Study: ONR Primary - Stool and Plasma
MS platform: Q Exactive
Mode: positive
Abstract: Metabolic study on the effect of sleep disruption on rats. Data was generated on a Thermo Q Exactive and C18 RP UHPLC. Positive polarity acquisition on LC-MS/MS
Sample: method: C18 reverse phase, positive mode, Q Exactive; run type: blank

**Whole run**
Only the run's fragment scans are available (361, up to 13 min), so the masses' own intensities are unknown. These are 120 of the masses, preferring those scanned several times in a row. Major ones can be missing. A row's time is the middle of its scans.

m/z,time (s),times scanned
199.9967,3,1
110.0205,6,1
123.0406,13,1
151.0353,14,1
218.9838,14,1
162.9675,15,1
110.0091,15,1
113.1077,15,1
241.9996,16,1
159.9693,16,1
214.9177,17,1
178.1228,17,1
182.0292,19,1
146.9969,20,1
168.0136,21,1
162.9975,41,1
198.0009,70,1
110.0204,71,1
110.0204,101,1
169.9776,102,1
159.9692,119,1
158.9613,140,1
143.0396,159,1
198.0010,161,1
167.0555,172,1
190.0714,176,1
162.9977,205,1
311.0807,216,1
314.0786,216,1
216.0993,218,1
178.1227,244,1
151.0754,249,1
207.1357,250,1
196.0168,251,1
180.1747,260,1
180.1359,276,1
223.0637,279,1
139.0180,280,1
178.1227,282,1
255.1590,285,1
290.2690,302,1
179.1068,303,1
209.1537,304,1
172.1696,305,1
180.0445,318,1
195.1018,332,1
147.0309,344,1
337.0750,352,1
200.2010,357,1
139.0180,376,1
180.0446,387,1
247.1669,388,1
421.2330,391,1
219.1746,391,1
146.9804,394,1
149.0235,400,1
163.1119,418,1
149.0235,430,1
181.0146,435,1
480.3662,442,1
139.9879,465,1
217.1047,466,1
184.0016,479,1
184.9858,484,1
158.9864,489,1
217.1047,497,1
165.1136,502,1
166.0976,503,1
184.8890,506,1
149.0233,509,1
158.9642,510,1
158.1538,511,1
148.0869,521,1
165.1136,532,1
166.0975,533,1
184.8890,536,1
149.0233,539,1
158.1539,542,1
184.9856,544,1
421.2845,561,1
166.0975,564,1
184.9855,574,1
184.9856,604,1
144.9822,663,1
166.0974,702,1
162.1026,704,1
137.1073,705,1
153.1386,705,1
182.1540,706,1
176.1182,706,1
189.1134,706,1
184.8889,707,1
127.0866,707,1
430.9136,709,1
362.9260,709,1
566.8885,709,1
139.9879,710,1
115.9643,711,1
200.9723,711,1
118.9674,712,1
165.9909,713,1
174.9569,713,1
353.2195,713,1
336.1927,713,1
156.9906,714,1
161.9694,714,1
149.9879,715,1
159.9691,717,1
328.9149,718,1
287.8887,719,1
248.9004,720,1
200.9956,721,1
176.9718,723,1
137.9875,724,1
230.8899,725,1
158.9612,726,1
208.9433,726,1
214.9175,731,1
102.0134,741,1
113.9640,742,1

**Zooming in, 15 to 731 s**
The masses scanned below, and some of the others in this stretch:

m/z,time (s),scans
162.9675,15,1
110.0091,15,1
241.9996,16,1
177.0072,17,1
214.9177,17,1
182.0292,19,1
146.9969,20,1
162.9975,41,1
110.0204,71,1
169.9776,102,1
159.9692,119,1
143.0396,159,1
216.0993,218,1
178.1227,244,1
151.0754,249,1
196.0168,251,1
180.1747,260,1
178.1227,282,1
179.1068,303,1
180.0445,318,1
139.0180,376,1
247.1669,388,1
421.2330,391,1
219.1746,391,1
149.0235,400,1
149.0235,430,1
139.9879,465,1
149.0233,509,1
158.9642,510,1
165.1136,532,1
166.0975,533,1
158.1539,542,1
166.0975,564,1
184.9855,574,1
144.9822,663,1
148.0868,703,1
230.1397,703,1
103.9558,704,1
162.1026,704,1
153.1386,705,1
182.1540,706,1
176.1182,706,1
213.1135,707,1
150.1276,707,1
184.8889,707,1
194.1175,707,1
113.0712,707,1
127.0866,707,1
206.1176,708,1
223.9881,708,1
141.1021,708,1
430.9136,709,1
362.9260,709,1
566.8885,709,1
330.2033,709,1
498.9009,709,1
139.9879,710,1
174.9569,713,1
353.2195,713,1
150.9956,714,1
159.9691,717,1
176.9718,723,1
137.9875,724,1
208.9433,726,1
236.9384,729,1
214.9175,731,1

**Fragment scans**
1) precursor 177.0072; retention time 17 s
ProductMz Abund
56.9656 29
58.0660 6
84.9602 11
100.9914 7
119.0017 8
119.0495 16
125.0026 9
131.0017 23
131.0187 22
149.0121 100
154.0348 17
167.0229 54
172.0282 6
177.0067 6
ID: Probably not a sample metabolite as such: calcium adduct ion, CaC4H9O5+. (p = 0.97)

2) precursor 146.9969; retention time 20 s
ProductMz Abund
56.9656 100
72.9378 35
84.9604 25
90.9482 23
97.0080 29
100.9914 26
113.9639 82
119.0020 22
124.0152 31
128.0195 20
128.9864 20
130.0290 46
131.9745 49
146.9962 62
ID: Mass differences fit H2O to 128.9864, CO to 119.0020, CH2O2 to 100.9914. No confident formula. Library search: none.

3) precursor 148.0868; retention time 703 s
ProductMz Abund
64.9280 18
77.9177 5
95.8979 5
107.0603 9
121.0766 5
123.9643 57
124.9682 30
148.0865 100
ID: Best ion formula, uncertain: C8H10N3+.

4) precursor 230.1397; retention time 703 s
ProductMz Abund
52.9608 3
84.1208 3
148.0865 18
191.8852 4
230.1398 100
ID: Likely formula C12H15N5 ([M+H]+, ion C12H16N5+). A better scan would help confirm this. (p = 0.85).
Peaks:
  148.0865 C8H10N3+ (loss of C4H6N2)
  230.1398 C12H16N5+ precursor

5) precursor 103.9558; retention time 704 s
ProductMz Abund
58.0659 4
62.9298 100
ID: Reads as inorganic or metal-containing ion. A better scan would help confirm this. (p = 0.76)

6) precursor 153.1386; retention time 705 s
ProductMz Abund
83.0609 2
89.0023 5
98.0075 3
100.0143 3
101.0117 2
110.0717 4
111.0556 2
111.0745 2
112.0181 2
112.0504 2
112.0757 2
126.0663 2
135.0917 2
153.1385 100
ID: The ion is C9H17N2+. A better scan would help confirm this.

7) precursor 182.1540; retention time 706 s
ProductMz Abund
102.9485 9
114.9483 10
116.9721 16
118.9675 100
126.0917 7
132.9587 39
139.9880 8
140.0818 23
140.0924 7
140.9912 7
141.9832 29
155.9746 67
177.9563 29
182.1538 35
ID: Best ion formula, uncertain: C11H20NO+. The call may need more than this one scan. Some main peaks are unassigned, so the spectrum may be mixed.

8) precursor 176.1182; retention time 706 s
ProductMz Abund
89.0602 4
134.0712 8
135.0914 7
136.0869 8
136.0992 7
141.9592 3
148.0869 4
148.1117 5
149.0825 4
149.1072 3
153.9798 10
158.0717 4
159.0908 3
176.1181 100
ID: The ion is C10H14N3+. A better scan would help confirm this.

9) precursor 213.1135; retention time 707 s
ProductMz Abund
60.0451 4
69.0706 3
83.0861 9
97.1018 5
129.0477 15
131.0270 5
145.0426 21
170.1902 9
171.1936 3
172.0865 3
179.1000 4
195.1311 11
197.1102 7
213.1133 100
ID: Best ion formula, uncertain: C12H13N4+. This ion alone may not settle the call.

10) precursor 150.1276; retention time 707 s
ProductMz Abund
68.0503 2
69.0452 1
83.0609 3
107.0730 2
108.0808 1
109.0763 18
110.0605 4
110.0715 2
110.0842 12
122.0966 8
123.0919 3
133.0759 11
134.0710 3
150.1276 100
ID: The ion is C10H16N+.

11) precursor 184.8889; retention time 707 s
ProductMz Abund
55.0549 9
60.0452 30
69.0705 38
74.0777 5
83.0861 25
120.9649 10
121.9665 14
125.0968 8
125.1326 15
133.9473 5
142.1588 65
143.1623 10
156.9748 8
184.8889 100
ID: Reads as inorganic or metal-containing ion. A better scan would help confirm this. (p = 0.78)

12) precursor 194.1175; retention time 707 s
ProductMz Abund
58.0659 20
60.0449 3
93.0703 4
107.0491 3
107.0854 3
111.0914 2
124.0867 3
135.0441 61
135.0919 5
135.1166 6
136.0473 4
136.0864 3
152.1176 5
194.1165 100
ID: Tentatively (4-carboxyphenyl)methyl-trimethylazanium, C[N+](C)(C)Cc1ccc(C(=O)O)cc1 (C11H16NO2, [M]+). (p = 0.53).
Ranked candidates for C11H16NO2 [M]+:
  (4-carboxyphenyl)methyl-trimethylazanium, C[N+](C)(C)Cc1ccc(C(=O)O)cc1 (53%)
  (3-carboxyphenyl)methyl-trimethylazanium, C[N+](C)(C)Cc1cccc(C(=O)O)c1 (6%)
  none of these (41%)
Peaks:
  58.0659 C3H8N+ (loss of C8H8O2)
  60.0449 C2H6NO+ (loss of C9H10O)
  93.0703 C7H9+ (loss of C4H7NO2)
  107.0491 C7H7O+ (loss of C4H9NO)
  107.0854 C8H11+ (loss of C3H5NO2)
  135.0441 C8H7O2+ (loss of C3H9N)
  135.1166 C10H15+ (loss of CHNO2)
  194.1165 C11H16NO2+ precursor

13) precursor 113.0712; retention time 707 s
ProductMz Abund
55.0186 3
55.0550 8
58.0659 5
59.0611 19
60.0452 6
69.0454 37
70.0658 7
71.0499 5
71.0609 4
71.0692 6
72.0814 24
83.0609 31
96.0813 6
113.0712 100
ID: Likely formula C5H8N2O ([M+H]+, ion C5H9N2O+). (p = 0.87).
Ranked candidates for C5H8N2O [M+H]+:
  OCCn1ccnc1 (17%)
  none of these (83%)
Peaks:
  55.0186 C3H3O+ (loss of C2H6N2)
  55.0550 C4H7+ (loss of CH2N2O)
  58.0659 C3H8N+ (loss of C2HNO)
  59.0611 C2H7N2+ (loss of C3H2O)
  60.0452 C2H6NO+ (loss of C3H3N)
  69.0454 C3H5N2+ (loss of C2H4O)
  70.0658 C4H8N+ (loss of HNCO)
  71.0499 C4H7O+ (loss of CH2N2)
  71.0609 C3H7N2+ (loss of C2H2O)
  83.0609 C4H7N2+ (loss of CH2O)
  113.0712 C5H9N2O+ precursor

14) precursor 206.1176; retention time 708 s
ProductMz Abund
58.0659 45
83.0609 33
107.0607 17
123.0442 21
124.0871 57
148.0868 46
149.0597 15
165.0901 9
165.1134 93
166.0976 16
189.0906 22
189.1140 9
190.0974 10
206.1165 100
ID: Best ion formula, uncertain: C12H16NO2+. The call may need more than this one scan.

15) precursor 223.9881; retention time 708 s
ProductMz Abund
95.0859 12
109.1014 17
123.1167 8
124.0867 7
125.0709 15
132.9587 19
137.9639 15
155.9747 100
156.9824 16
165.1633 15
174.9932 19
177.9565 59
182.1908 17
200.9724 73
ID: Reads as inorganic or metal-containing ion. (p = 0.80)

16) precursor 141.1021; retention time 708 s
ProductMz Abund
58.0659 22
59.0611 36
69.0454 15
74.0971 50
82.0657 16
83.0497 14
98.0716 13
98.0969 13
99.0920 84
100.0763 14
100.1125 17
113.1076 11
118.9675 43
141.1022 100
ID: Likely formula C7H12N2O ([M+H]+, ion C7H13N2O+). (p = 0.89).
Peaks:
  58.0659 C3H8N+ (loss of C4H5NO)
  59.0611 C2H7N2+ (loss of C5H6O)
  69.0454 C3H5N2+ (loss of C4H8O)
  74.0971 C4H12N+ (loss of C3HNO)
  82.0657 C5H8N+ (loss of C2H5NO)
  83.0497 C5H7O+ (loss of C2H6N2)
  98.0969 C6H12N+ (loss of HNCO)
  99.0920 C5H11N2+ (loss of C2H2O)
  100.0763 C5H10NO+ (loss of C2H3N)
  113.1076 C6H13N2+ (loss of CO)
  141.1022 C7H13N2O+ precursor

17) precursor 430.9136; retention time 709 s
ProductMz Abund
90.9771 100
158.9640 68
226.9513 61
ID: Reads as salt cluster ion. (p = 0.84)

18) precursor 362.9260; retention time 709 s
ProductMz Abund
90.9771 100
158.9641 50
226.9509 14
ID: Reads as salt cluster ion. (p = 0.94)

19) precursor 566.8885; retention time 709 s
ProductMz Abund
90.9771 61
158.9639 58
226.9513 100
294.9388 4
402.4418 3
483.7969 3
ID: Reads as salt cluster ion. (p = 0.80)

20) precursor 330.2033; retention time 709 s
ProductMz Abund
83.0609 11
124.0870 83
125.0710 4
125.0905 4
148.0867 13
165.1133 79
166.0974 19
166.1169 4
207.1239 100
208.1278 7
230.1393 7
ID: Best ion formula, uncertain: C16H24N7O+. This ion alone may not settle the call. (p = 0.62).
Peaks:
  83.0609 C4H7N2+
  124.0870 C6H10N3+
  148.0867 C8H10N3+ (loss of C8H14N4O)
  165.1133 C8H13N4+ (loss of C8H11N3O)
  166.0974 C8H12N3O+ (loss of C8H12N4)
  207.1239 C10H15N4O+ (loss of C6H9N3)

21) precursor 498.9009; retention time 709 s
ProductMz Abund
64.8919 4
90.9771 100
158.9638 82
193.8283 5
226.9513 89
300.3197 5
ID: Reads as salt cluster ion. (p = 0.96)

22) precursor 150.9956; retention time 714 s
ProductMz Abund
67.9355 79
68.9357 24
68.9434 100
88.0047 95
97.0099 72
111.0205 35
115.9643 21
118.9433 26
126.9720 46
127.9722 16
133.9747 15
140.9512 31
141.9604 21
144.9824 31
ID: Reads as inorganic or metal-containing ion. (p = 0.65)

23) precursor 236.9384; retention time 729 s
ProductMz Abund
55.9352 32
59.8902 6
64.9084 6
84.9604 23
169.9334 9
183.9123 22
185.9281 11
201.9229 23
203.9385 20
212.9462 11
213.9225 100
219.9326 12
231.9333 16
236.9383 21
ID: Reads as inorganic or metal-containing ion. (p = 0.80)

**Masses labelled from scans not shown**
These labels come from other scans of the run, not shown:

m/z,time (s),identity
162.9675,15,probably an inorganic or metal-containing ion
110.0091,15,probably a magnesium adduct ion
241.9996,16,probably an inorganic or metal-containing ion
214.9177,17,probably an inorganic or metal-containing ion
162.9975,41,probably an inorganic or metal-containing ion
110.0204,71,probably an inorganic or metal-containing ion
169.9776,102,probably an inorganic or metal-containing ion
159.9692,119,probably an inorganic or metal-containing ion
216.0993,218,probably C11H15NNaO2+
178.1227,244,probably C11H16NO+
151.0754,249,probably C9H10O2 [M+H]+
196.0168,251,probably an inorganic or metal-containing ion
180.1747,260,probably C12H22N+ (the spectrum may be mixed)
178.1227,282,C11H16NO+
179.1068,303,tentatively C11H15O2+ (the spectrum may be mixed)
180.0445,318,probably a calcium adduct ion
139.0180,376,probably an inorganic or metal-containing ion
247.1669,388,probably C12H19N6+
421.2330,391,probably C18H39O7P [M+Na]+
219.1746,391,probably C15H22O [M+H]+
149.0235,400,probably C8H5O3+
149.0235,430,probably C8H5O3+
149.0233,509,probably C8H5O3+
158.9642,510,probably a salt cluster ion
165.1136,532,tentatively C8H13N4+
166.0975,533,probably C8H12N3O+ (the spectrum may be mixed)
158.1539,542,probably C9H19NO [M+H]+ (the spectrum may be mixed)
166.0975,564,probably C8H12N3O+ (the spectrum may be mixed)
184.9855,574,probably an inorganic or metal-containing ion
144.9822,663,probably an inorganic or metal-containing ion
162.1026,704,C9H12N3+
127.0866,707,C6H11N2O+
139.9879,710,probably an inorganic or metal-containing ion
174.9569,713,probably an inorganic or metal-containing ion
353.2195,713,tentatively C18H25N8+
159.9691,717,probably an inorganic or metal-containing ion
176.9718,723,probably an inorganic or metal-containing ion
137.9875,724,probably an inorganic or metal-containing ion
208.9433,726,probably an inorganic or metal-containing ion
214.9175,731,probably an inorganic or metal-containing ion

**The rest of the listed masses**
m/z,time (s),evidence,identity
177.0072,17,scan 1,probably a calcium adduct ion
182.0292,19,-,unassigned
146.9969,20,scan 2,unassigned
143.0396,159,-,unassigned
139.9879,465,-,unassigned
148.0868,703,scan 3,tentatively C8H10N3+
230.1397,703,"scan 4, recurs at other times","probably C12H15N5 [M+H]+ (perhaps background, or a peak's tail)"
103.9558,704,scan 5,probably an inorganic or metal-containing ion
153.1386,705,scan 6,probably C9H17N2+
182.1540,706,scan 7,tentatively C11H20NO+ (the spectrum may be mixed)
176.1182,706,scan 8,probably C10H14N3+
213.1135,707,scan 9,tentatively C12H13N4+
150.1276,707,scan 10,probably C10H16N+
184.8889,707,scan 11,probably an inorganic or metal-containing ion
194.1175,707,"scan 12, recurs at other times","tentatively (4-carboxyphenyl)methyl-trimethylazanium, C11H16NO2 [M]+, usually a lab contaminant (perhaps background, or a peak's tail)"
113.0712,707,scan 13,probably C5H8N2O [M+H]+
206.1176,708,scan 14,tentatively C12H16NO2+
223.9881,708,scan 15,probably an inorganic or metal-containing ion
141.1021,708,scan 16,probably C7H12N2O [M+H]+
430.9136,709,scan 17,probably a salt cluster ion
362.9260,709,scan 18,probably a salt cluster ion
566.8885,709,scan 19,probably a salt cluster ion
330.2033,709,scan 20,tentatively C16H24N7O+
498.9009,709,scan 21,probably a salt cluster ion
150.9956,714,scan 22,probably an inorganic or metal-containing ion
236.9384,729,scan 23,probably an inorganic or metal-containing ion